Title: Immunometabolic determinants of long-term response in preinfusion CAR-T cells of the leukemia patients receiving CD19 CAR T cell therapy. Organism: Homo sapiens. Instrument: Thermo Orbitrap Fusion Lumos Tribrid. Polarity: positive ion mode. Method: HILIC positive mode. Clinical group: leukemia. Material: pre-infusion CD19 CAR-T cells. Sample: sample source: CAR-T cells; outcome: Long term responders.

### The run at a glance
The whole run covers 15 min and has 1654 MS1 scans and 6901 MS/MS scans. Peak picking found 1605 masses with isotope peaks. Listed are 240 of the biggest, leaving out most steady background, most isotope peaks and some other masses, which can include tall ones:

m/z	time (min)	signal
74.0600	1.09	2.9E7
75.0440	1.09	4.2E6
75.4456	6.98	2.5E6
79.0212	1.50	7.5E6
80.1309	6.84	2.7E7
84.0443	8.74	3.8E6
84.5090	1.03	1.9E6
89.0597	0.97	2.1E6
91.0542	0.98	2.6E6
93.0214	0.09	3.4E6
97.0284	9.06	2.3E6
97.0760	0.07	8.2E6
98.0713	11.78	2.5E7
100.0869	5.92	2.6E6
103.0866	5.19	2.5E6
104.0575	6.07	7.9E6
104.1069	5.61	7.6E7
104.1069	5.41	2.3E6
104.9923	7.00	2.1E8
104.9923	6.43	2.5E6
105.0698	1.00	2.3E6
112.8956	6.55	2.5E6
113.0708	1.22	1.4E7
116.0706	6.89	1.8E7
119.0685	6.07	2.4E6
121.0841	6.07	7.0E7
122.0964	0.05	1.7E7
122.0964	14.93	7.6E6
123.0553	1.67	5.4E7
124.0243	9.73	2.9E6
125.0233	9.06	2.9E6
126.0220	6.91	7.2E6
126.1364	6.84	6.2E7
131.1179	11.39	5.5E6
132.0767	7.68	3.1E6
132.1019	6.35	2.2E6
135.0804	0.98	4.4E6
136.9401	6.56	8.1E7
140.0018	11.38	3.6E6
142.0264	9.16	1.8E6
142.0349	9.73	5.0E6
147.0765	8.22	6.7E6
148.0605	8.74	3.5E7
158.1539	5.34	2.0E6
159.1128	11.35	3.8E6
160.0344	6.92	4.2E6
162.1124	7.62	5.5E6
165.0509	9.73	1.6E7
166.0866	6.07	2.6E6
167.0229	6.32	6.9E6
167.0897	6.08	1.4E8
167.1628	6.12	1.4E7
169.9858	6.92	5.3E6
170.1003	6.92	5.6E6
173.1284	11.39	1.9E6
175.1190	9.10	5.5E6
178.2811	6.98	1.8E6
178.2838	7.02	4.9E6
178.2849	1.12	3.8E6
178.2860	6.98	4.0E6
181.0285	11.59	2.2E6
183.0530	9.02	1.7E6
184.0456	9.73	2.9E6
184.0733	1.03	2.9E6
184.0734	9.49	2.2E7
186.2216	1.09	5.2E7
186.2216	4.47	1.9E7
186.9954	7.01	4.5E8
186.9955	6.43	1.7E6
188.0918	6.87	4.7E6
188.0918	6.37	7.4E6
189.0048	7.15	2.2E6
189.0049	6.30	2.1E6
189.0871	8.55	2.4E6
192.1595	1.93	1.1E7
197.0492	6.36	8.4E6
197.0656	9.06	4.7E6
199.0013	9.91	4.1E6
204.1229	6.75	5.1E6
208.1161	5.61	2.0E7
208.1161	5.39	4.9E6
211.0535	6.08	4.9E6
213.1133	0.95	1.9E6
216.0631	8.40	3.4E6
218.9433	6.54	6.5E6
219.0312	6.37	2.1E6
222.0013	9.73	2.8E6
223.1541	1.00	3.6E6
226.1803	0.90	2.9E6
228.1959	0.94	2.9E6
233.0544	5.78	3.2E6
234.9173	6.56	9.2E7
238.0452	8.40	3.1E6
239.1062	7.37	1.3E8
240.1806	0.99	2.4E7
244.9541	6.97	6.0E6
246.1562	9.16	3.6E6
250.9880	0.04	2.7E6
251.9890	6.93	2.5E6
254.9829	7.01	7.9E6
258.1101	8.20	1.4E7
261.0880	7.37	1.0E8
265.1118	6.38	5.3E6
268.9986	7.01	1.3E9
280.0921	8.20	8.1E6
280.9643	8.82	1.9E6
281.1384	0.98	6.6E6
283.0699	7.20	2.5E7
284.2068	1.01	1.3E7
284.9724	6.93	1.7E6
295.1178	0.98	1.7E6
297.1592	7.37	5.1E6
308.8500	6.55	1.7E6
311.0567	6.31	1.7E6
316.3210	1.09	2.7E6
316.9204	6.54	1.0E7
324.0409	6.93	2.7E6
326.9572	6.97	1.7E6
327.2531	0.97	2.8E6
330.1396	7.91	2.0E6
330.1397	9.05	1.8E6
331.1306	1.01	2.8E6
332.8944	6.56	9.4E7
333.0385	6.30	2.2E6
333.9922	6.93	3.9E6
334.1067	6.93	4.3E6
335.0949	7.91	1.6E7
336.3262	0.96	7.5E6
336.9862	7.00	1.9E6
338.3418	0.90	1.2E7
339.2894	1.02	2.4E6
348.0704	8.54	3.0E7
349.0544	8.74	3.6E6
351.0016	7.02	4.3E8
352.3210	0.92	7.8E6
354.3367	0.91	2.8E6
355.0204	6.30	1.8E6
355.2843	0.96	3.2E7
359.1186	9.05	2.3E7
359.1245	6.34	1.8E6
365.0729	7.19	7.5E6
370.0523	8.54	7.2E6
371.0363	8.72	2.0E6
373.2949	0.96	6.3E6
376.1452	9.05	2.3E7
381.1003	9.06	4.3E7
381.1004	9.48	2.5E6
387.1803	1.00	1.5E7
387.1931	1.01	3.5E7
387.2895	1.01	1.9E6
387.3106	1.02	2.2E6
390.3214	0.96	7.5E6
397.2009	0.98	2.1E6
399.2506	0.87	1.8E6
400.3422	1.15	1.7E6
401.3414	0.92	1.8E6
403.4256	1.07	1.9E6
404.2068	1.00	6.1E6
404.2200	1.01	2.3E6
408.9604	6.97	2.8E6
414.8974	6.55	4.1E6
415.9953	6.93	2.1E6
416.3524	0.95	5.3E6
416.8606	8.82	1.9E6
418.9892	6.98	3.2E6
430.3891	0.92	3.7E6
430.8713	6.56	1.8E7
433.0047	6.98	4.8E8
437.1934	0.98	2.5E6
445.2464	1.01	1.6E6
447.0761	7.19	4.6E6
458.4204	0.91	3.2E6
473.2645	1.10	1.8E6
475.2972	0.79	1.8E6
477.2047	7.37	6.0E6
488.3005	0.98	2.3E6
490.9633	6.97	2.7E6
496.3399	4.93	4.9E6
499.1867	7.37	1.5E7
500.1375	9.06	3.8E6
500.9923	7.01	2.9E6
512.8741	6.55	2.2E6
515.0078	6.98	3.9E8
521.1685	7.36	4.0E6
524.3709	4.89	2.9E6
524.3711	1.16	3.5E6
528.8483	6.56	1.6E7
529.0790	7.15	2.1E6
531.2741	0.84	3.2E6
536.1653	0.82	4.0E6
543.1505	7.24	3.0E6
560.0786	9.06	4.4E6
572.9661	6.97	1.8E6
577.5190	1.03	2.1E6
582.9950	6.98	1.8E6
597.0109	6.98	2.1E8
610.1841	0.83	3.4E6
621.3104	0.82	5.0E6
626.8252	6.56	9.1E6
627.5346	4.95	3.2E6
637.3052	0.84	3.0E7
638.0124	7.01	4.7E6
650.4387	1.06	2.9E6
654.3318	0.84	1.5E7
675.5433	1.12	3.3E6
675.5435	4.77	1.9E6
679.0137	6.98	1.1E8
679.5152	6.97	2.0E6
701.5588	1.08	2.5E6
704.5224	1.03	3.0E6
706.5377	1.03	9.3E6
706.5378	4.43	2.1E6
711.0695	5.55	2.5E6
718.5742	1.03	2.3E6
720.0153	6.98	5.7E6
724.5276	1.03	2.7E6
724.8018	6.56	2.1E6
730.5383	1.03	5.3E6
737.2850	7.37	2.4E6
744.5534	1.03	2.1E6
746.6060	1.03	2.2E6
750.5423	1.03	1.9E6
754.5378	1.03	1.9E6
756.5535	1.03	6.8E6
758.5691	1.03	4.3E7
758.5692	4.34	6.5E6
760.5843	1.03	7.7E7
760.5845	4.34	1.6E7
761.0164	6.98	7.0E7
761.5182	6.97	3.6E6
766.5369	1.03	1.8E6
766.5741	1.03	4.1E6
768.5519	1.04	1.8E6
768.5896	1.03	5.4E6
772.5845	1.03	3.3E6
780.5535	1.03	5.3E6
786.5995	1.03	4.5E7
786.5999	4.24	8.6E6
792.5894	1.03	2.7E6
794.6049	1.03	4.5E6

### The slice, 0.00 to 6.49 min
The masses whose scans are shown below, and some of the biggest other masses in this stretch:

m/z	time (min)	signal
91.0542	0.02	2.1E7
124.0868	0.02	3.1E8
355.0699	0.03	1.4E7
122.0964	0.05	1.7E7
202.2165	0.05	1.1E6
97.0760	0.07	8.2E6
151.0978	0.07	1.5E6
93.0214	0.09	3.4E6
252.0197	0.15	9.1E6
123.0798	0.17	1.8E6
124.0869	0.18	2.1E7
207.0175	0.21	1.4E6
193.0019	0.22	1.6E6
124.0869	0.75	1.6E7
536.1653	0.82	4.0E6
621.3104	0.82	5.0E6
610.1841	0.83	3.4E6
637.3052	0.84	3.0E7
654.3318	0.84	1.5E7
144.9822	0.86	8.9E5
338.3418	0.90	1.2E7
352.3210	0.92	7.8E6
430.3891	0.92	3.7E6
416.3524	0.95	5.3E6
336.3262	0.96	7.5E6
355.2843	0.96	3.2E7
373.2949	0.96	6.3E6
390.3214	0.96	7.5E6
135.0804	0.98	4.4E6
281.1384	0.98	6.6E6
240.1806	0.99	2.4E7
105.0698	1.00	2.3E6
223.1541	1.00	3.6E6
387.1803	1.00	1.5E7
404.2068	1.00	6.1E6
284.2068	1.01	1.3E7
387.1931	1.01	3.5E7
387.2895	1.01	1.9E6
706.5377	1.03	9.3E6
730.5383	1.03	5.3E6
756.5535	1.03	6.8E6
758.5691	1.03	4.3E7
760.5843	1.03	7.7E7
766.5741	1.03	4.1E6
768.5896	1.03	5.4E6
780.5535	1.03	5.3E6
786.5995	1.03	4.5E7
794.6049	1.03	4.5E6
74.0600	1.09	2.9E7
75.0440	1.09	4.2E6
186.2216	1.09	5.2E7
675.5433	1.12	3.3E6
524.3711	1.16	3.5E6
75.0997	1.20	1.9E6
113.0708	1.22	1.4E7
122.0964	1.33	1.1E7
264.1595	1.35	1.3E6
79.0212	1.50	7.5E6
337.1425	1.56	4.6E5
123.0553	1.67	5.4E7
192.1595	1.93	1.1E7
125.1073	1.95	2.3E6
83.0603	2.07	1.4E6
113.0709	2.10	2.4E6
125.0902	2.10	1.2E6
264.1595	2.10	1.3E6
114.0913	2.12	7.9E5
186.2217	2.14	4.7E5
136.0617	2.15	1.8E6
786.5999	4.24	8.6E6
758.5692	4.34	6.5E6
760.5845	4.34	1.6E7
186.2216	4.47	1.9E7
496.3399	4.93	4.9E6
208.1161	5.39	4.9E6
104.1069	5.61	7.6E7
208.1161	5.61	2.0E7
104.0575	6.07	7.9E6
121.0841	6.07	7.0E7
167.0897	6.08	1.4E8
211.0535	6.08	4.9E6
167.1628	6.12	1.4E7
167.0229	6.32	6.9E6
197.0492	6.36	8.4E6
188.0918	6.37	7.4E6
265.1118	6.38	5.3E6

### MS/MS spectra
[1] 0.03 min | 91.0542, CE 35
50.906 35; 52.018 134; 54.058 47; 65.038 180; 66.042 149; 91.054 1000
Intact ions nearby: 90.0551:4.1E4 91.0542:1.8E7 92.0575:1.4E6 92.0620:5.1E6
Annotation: Ion formula probably C7H7+. This scan alone may not settle the call.

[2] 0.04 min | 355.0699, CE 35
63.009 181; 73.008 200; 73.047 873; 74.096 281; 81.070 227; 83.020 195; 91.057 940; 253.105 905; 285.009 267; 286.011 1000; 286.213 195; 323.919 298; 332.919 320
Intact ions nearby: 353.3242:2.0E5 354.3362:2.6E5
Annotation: Likely siloxane background ion. This scan alone may not settle the call.

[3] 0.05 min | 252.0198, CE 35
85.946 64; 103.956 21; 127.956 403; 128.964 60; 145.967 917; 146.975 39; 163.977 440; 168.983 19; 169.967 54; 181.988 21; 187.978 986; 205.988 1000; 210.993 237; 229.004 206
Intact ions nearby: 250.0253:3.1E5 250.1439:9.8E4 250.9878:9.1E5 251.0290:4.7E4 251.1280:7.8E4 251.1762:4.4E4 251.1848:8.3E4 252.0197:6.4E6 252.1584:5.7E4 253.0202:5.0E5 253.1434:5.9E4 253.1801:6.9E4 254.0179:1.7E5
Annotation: Likely inorganic or metal-containing ion.

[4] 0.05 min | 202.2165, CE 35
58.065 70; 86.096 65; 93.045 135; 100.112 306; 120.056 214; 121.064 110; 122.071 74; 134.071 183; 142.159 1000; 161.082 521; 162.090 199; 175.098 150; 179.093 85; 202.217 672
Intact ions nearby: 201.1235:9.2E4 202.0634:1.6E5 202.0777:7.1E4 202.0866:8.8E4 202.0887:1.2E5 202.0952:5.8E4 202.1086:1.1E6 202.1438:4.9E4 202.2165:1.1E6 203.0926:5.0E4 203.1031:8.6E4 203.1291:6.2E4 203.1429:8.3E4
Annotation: Ion formula probably C12H28NO+. The call may need more than this one scan. The spectrum may be mixed.

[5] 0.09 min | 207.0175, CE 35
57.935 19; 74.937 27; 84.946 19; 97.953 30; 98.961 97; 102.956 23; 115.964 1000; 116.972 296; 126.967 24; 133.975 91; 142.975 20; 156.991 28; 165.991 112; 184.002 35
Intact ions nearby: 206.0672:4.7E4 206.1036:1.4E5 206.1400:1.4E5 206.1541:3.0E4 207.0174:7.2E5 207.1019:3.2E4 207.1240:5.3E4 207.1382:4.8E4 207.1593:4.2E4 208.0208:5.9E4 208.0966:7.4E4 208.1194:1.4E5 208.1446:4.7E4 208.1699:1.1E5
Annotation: Likely inorganic or metal-containing ion.

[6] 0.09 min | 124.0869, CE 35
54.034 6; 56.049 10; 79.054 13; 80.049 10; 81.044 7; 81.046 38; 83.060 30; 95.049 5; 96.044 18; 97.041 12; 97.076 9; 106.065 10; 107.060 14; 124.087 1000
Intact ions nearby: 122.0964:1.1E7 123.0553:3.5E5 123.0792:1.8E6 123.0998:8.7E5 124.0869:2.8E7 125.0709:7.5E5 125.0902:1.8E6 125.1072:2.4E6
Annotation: Ion formula C6H10N3+; adduct and structure open.

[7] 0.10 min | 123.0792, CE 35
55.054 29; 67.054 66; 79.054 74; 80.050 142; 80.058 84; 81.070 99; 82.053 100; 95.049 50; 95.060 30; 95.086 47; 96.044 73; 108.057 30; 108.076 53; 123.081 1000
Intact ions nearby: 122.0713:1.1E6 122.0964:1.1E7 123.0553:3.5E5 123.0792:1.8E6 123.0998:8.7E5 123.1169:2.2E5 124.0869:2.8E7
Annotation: Ion formula probably C8H11O+.

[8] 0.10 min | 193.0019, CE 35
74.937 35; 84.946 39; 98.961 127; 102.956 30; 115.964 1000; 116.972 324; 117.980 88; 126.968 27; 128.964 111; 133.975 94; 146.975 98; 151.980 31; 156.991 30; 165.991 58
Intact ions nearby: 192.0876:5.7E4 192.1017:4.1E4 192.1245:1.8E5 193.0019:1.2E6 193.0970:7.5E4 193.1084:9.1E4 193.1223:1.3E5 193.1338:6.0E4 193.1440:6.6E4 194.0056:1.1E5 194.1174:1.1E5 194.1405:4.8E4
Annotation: Likely inorganic or metal-containing ion.

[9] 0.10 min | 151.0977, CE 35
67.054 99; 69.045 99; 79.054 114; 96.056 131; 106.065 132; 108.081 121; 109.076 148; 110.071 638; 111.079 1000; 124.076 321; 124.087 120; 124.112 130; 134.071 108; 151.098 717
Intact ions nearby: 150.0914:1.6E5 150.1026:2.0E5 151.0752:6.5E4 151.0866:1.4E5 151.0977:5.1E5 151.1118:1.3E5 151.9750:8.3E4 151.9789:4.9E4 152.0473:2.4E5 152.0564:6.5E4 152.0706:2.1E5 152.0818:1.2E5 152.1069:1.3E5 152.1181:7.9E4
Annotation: Ion formula C7H11N4+; adduct and structure open. This scan alone may not settle the call.
Assigned peaks:
m/z 67.054 C5H7+
m/z 69.045 C3H5N2+
m/z 96.056 C4H6N3+
m/z 109.076 C6H9N2+
m/z 110.071 C5H8N3+
m/z 124.087 C6H10N3+
m/z 134.071 C7H8N3+
m/z 151.098 C7H11N4+ precursor

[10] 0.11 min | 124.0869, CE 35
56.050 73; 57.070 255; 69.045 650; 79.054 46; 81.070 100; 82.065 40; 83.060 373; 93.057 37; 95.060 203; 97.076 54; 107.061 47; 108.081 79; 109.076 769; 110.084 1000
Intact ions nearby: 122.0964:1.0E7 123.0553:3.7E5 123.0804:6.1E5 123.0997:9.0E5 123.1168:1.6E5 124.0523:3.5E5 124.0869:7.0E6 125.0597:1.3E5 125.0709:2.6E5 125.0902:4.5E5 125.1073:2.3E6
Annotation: Ion formula C6H10N3+; adduct and structure open.

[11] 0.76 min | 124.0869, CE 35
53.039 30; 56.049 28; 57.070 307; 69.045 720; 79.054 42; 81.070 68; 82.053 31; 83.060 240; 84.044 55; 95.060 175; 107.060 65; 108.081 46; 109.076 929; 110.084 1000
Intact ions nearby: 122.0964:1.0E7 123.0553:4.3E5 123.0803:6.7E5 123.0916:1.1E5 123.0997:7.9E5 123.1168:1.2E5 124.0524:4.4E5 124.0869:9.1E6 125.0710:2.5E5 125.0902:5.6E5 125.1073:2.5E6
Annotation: Ion formula C6H10N3+; adduct and structure open.

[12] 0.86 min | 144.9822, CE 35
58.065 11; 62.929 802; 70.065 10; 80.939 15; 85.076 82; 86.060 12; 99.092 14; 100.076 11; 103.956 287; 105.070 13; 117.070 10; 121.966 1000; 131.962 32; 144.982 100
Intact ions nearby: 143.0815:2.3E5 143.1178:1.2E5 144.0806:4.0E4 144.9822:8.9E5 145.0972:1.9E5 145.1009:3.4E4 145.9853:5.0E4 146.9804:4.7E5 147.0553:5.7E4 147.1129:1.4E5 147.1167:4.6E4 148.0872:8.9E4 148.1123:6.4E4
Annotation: Likely inorganic or metal-containing ion.

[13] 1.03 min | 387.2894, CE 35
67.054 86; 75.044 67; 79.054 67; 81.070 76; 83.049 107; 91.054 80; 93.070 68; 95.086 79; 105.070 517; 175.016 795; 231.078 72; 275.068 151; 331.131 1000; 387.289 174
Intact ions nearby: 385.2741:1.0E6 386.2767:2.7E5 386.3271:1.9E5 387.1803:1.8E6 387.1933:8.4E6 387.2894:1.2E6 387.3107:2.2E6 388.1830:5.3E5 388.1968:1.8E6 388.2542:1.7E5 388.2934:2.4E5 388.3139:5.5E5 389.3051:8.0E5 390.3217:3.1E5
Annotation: By mass alone: 105.070 C8H9+, 95.086 C7H11+, 93.070 C7H9+, 91.054 C7H7+, 83.049 C5H7O+, 81.070 C6H9+, 79.054 C6H7+, 75.044 C3H7O2+, 67.054 C5H7+. The spectrum may be mixed.

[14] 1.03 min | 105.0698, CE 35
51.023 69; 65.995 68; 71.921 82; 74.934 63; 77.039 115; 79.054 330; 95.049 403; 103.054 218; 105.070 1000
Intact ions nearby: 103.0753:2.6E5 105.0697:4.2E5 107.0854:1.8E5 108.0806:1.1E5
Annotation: Ion formula C8H9+; adduct and structure open. Possibly formed in the source.

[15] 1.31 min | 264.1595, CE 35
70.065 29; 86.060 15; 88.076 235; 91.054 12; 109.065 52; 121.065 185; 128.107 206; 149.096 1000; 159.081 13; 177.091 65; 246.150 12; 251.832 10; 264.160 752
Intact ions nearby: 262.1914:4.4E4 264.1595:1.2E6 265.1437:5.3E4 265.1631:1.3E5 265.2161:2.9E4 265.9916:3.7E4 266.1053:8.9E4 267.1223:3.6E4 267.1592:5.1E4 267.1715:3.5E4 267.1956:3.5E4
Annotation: Tentatively 1-(4-methoxyphenyl)-2-methyl-2-morpholin-4-ylpropan-1-one, COc1ccc(C(=O)C(C)(C)N2CCOCC2)cc1 or a related isomer (C15H21NO3, [M+H]+).
Assigned peaks:
m/z 88.076 C4H10NO+
m/z 109.065 C7H9O+
m/z 121.065 C8H9O+
m/z 128.107 C7H14NO+
m/z 149.096 C10H13O+
m/z 177.091 C11H13O2+
m/z 264.160 C15H22NO3+ precursor
Possible structures for C15H21NO3 [M+H]+ (probability):
1-(4-methoxyphenyl)-2-methyl-2-morpholin-4-ylpropan-1-one, COc1ccc(C(=O)C(C)(C)N2CCOCC2)cc1 (0.34)
1-(3-methoxyphenyl)-2-methyl-2-morpholin-4-ylpropan-1-one, COc1cccc(C(=O)C(C)(C)N2CCOCC2)c1 (0.26)
something else (0.40)

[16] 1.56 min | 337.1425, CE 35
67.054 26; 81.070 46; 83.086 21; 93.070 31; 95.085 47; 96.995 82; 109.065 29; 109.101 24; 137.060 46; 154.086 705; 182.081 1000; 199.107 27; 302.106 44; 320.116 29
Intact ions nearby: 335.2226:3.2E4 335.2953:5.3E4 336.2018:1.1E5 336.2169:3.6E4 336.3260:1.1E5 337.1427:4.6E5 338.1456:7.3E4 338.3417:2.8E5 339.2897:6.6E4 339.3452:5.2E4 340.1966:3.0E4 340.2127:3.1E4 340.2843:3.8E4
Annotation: Ion formula probably C13H25N2O6S+.
Assigned peaks:
m/z 81.070 C6H9+
m/z 95.085 C7H11+
m/z 96.995 CH5O3S+
m/z 137.060 C8H9O2+
m/z 154.086 C8H12NO2+
m/z 182.081 C9H12NO3+
m/z 302.106 C13H20NO5S+

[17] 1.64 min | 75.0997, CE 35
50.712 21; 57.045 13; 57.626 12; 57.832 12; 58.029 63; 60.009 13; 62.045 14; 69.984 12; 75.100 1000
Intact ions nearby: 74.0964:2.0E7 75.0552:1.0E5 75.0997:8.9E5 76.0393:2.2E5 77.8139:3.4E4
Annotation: Ion formula probably C4H12N+. What was isolated is the M+1 isotope of that ion.

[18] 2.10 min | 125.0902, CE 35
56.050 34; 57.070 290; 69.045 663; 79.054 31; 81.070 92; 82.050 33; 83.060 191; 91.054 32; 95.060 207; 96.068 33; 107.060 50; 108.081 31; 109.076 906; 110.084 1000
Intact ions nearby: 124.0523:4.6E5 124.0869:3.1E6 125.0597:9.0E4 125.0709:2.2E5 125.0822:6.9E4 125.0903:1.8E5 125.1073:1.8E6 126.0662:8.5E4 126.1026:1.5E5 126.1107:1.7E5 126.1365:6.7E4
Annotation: Ion formula C6H10N3+; adduct and structure open. What was isolated is the M+1 isotope of that ion. The spectrum may be mixed.

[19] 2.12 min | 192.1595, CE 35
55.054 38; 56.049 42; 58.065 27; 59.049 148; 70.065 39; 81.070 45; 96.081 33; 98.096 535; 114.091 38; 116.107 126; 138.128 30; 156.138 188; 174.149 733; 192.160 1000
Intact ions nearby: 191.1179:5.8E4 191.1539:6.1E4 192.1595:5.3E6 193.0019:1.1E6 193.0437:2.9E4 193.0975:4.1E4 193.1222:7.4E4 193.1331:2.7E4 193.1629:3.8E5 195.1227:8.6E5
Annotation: Triisopropanolamine, C9H21NO3, [M+H]+, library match (level 2). SMILES CC(O)CN(CC(C)O)CC(C)O.
Assigned peaks:
m/z 59.049 C3H7O+
m/z 81.070 C6H9+
m/z 96.081 C6H10N+
m/z 98.096 C6H12N+
m/z 114.091 C6H12NO+
m/z 116.107 C6H14NO+
m/z 138.128 C9H16N+
m/z 156.138 C9H18NO+
m/z 174.149 C9H20NO2+
m/z 192.160 C9H22NO3+ precursor

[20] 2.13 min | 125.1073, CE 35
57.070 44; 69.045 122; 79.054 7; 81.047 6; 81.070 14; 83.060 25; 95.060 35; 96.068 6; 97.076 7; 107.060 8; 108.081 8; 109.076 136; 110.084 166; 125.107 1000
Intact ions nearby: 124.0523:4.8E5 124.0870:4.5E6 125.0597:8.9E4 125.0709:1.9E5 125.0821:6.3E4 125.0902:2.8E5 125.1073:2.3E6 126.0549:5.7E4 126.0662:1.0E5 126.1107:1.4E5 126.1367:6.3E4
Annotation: Ion formula C7H13N2+; adduct and structure open.
Assigned peaks:
m/z 57.070 C4H9+
m/z 69.045 C3H5N2+
m/z 79.054 C6H7+
m/z 81.070 C6H9+
m/z 83.060 C4H7N2+
m/z 95.060 C5H7N2+
m/z 97.076 C5H9N2+
m/z 108.081 C7H10N+
m/z 109.076 C6H9N2+
m/z 125.107 C7H13N2+ precursor

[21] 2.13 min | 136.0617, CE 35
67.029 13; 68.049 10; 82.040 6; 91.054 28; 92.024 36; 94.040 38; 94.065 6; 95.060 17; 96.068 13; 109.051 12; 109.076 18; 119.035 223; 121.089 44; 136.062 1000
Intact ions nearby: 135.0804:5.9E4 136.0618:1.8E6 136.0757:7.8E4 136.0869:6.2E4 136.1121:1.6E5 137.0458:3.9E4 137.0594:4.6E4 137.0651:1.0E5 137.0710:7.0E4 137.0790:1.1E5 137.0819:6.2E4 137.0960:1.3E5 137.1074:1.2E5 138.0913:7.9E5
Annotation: Formula C5H5N5, ion [M+H]+. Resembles Adenine (Nc1ncnc2[nH]cnc12) but not peak for peak; possibly an isomer.
Assigned peaks:
m/z 67.029 C3H3N2+
m/z 82.040 C3H4N3+
m/z 92.024 C4H2N3+
m/z 94.040 C4H4N3+
m/z 109.051 C4H5N4+
m/z 119.035 C5H3N4+
m/z 136.062 C5H6N5+ precursor

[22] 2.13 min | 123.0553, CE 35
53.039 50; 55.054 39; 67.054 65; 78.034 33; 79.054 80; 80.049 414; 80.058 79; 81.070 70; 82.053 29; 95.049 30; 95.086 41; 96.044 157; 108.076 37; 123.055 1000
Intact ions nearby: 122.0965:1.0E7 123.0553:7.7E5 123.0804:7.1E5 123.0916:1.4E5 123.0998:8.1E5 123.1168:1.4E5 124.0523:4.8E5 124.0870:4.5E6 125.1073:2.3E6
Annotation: Formula C6H6N2O, ion [M+H]+. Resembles Nicotinamide (NC(=O)c1cccnc1) but not peak for peak; possibly an isomer. Ambiguous: Isonicotinamide (NC(=O)c1ccncc1) fits too.
Assigned peaks:
m/z 53.039 C4H5+
m/z 78.034 C5H4N+
m/z 80.049 C5H6N+
m/z 96.044 C5H6NO+
m/z 123.055 C6H7N2O+ precursor

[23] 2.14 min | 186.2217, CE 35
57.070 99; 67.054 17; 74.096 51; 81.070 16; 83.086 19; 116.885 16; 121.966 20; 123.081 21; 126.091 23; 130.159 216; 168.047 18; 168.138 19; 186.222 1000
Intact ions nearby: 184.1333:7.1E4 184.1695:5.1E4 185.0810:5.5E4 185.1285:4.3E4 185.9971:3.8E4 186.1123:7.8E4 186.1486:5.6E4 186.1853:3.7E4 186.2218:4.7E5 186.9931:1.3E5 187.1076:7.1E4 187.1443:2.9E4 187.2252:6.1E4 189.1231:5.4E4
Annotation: Ion formula C12H28N+; adduct and structure open.
Assigned peaks:
m/z 57.070 C4H9+
m/z 74.096 C4H12N+
m/z 83.086 C6H11+
m/z 130.159 C8H20N+
m/z 186.222 C12H28N+ precursor

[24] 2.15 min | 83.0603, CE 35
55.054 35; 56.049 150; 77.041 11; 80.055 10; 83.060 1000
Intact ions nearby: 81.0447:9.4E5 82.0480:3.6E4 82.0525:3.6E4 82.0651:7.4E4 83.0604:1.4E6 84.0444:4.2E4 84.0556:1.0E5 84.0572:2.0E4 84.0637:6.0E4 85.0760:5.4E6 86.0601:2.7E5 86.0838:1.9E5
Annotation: Ion formula C4H7N2+; adduct and structure open. Possibly formed in the source.
Assigned peaks:
m/z 56.049 C3H6N+
m/z 83.060 C4H7N2+ precursor

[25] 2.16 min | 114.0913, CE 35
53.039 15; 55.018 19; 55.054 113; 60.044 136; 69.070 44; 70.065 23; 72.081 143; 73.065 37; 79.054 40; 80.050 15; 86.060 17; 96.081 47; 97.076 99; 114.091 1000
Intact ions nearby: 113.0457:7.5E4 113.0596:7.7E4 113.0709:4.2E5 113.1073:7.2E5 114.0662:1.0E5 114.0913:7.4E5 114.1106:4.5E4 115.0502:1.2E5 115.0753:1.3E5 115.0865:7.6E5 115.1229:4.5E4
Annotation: Ion formula C6H12NO+; adduct and structure open.
Assigned peaks:
m/z 53.039 C4H5+
m/z 55.018 C3H3O+
m/z 55.054 C4H7+
m/z 60.044 C2H6NO+
m/z 69.070 C5H9+
m/z 70.065 C4H8N+
m/z 72.081 C4H10N+
m/z 73.065 C4H9O+
m/z 79.054 C6H7+
m/z 80.050 C5H6N+
m/z 86.060 C4H8NO+
m/z 96.081 C6H10N+
m/z 114.091 C6H12NO+ precursor

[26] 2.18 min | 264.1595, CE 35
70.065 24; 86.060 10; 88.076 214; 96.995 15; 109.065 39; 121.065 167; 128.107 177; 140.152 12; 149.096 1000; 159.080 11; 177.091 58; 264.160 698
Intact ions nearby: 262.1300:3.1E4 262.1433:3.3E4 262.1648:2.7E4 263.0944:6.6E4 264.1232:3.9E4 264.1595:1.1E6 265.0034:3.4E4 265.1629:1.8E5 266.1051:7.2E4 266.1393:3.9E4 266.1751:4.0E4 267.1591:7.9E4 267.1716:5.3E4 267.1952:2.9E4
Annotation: Ion formula C15H22NO3+; adduct and structure open. Class: Organooxygen compounds.
Assigned peaks:
m/z 88.076 C4H10NO+
m/z 121.065 C8H9O+
m/z 128.107 C7H14NO+
m/z 149.096 C10H13O+
m/z 177.091 C11H13O2+
m/z 264.160 C15H22NO3+ precursor

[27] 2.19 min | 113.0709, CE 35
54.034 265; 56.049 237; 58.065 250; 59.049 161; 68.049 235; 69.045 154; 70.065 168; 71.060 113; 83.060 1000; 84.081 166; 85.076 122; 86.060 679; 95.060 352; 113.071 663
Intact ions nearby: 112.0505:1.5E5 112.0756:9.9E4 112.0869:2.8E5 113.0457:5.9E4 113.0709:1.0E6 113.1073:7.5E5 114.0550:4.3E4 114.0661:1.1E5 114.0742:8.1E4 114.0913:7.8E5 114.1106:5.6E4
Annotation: Likely formula C5H8N2O ([M+H]+, ion C5H9N2O+).
Assigned peaks:
m/z 54.034 C3H4N+
m/z 56.049 C3H6N+
m/z 58.065 C3H8N+
m/z 59.049 C3H7O+
m/z 68.049 C4H6N+
m/z 69.045 C3H5N2+
m/z 70.065 C4H8N+
m/z 71.060 C3H7N2+
m/z 83.060 C4H7N2+
m/z 85.076 C4H9N2+
m/z 86.060 C4H8NO+
m/z 95.060 C5H7N2+
m/z 113.071 C5H9N2O+ precursor

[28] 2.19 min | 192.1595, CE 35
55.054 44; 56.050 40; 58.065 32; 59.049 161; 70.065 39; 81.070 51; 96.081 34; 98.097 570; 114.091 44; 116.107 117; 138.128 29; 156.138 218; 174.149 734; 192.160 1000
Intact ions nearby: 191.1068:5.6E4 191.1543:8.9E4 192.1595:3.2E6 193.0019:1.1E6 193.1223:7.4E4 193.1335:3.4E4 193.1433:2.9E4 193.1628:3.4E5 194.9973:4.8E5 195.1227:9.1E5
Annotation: Putatively Triisopropanolamine (C9H21NO3, [M+H]+): CC(O)CN(CC(C)O)CC(C)O.
Assigned peaks:
m/z 55.054 C4H7+
m/z 56.050 C3H6N+
m/z 58.065 C3H8N+
m/z 59.049 C3H7O+
m/z 70.065 C4H8N+
m/z 81.070 C6H9+
m/z 96.081 C6H10N+
m/z 98.097 C6H12N+
m/z 114.091 C6H12NO+
m/z 116.107 C6H14NO+
m/z 138.128 C9H16N+
m/z 156.138 C9H18NO+
m/z 174.149 C9H20NO2+
m/z 192.160 C9H22NO3+ precursor

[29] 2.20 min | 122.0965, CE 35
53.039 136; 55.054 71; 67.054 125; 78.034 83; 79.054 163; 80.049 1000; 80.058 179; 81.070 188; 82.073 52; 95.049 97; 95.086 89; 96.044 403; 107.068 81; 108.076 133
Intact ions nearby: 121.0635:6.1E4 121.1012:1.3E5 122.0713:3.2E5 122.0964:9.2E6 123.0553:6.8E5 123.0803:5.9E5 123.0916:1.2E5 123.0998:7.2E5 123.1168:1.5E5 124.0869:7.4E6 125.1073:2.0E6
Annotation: Ion formula C8H12N+; adduct and structure open.
Assigned peaks:
m/z 53.039 C4H5+
m/z 55.054 C4H7+
m/z 67.054 C5H7+
m/z 78.034 C5H4N+
m/z 79.054 C6H7+
m/z 80.049 C5H6N+
m/z 81.070 C6H9+
m/z 95.086 C7H11+

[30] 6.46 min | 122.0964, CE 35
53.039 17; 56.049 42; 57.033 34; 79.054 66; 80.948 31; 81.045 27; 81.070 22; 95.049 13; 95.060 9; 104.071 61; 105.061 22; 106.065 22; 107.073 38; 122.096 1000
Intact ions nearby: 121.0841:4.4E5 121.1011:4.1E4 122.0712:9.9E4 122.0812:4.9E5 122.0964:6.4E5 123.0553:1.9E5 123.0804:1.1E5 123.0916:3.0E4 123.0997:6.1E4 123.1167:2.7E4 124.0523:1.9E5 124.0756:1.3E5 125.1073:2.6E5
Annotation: Ion formula C8H12N+; adduct and structure open. This scan alone may not settle the call.
Assigned peaks:
m/z 53.039 C4H5+
m/z 56.049 C3H6N+
m/z 79.054 C6H7+
m/z 81.070 C6H9+
m/z 106.065 C7H8N+
m/z 107.073 C7H9N+•
m/z 122.096 C8H12N+ precursor

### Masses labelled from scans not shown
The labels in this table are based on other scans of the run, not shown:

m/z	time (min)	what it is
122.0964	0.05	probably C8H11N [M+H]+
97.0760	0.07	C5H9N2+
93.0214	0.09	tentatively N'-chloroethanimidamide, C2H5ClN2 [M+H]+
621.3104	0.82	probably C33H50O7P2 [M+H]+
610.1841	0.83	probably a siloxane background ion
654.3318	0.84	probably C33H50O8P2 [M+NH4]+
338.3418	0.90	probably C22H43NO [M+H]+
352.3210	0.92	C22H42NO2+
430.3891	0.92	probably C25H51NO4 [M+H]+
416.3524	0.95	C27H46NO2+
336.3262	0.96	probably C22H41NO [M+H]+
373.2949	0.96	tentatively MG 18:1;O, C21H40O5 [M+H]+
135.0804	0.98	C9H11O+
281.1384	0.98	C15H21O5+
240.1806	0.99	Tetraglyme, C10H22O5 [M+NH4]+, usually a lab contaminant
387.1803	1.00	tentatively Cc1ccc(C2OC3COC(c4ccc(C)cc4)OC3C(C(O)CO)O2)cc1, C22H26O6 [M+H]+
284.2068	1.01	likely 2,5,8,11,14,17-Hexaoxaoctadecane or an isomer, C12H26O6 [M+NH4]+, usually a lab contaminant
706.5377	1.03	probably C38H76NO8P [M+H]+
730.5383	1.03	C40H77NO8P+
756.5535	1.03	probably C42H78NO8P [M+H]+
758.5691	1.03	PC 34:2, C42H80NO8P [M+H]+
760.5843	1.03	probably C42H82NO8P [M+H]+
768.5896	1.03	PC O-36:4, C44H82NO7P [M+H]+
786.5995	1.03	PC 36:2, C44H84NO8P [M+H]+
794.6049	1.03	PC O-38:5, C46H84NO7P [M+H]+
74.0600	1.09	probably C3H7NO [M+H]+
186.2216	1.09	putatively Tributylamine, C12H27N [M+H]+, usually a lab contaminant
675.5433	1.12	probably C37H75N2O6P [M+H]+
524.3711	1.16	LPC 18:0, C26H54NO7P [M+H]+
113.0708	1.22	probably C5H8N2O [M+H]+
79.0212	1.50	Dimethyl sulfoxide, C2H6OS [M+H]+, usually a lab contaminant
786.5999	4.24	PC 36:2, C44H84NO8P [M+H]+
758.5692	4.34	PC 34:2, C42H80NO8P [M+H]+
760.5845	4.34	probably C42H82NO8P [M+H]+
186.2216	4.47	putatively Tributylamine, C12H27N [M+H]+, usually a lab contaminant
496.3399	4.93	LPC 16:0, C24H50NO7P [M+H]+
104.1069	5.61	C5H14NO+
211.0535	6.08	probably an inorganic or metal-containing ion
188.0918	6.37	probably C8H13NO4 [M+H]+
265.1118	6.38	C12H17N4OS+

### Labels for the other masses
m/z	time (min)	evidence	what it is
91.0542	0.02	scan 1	tentatively C7H7+
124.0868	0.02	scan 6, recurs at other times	probably C6H10N3+ (perhaps background, or a peak's tail)
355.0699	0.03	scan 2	probably a siloxane background ion
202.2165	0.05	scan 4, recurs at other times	tentatively C12H28NO+ (the spectrum may be mixed) (perhaps background, or a peak's tail)
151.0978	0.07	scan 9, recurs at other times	probably C7H11N4+ (perhaps background, or a peak's tail)
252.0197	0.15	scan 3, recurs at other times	probably an inorganic or metal-containing ion (perhaps background, or a peak's tail)
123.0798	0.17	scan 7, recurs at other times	tentatively C8H11O+ (perhaps background, or a peak's tail)
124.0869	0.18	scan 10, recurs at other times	probably C6H10N3+ (perhaps background, or a peak's tail)
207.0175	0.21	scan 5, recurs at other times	probably an inorganic or metal-containing ion (perhaps background, or a peak's tail)
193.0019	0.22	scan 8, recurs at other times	probably an inorganic or metal-containing ion (perhaps background, or a peak's tail)
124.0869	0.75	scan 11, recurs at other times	probably C6H10N3+ (perhaps background, or a peak's tail)
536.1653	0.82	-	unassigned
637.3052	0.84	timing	probably [M+H]+ of the molecule that gives 654.3318 (C33H50O8P2)
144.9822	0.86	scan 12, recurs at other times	probably an inorganic or metal-containing ion (perhaps background, or a peak's tail)
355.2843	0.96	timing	probably [M+H-H2O]+ of the molecule that gives 373.2949 (tentatively MG 18:1;O)
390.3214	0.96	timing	probably [M+NH4]+ of the molecule that gives 373.2949 (tentatively MG 18:1;O)
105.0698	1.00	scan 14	probably C8H9+
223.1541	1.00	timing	probably [M+H]+ of the molecule that gives 240.1806 (Tetraglyme), usually a lab contaminant
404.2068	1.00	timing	probably [M+NH4]+ of the molecule that gives 387.1803 (C22H26O6)
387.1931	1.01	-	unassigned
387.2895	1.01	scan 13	unassigned
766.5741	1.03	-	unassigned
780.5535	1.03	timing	probably [M+Na]+ of the molecule that gives 758.5691 (PC 34:2)
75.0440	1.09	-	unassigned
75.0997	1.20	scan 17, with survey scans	probably an isotope peak of 74.0964
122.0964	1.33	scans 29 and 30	C8H12N+
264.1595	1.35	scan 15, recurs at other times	tentatively 1-(4-methoxyphenyl)-2-methyl-2-morpholin-4-ylpropan-1-one or an isomer, C15H21NO3 [M+H]+, usually a lab contaminant (perhaps background, or a peak's tail)
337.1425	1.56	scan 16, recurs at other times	tentatively C13H25N2O6S+ (perhaps background, or a peak's tail)
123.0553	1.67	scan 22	tentatively Nicotinamide or an isomer, C6H6N2O [M+H]+
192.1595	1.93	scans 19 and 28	putatively Triisopropanolamine, C9H21NO3 [M+H]+, usually a lab contaminant
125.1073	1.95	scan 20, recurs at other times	C7H13N2+ (perhaps background, or a peak's tail)
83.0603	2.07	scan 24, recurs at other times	C4H7N2+ (perhaps background, or a peak's tail)
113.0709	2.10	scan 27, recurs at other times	probably C5H8N2O [M+H]+ (perhaps background, or a peak's tail)
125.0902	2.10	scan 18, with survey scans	probably an isotope peak of 124.0869
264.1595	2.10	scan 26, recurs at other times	C15H22NO3+ (perhaps background, or a peak's tail)
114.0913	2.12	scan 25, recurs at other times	C6H12NO+ (perhaps background, or a peak's tail)
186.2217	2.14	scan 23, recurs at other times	C12H28N+ (perhaps background, or a peak's tail)
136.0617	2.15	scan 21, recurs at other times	tentatively Adenine or an isomer, C5H5N5 [M+H]+ (perhaps background, or a peak's tail)
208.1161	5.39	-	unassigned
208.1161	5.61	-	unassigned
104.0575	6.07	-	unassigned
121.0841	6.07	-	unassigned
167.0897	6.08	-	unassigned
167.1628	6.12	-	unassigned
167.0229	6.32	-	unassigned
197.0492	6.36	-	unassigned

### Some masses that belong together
- At 0.84 min, 2 masses probably come from one molecule, C33H50O8P2: 654.3318 [M+NH4]+ and 637.3052 [M+H]+.
- At 0.96 min, 3 masses probably come from one molecule, tentatively MG 18:1;O (C21H40O5): 373.2949 [M+H]+, 390.3214 [M+NH4]+ and 355.2843 [M+H-H2O]+.
- At 0.99 min, 2 masses probably come from one molecule, Tetraglyme (C10H22O5), usually a lab contaminant: 240.1806 [M+NH4]+ and 223.1541 [M+H]+.
- At 1.00 min, 2 masses probably come from one molecule, tentatively Cc1ccc(C2OC3COC(c4ccc(C)cc4)OC3C(C(O)CO)O2)cc1 (C22H26O6): 387.1803 [M+H]+ and 404.2068 [M+NH4]+.
- At 1.03 min, 2 masses probably come from one molecule, PC 34:2 (C42H80NO8P): 758.5691 [M+H]+ and 780.5535 [M+Na]+.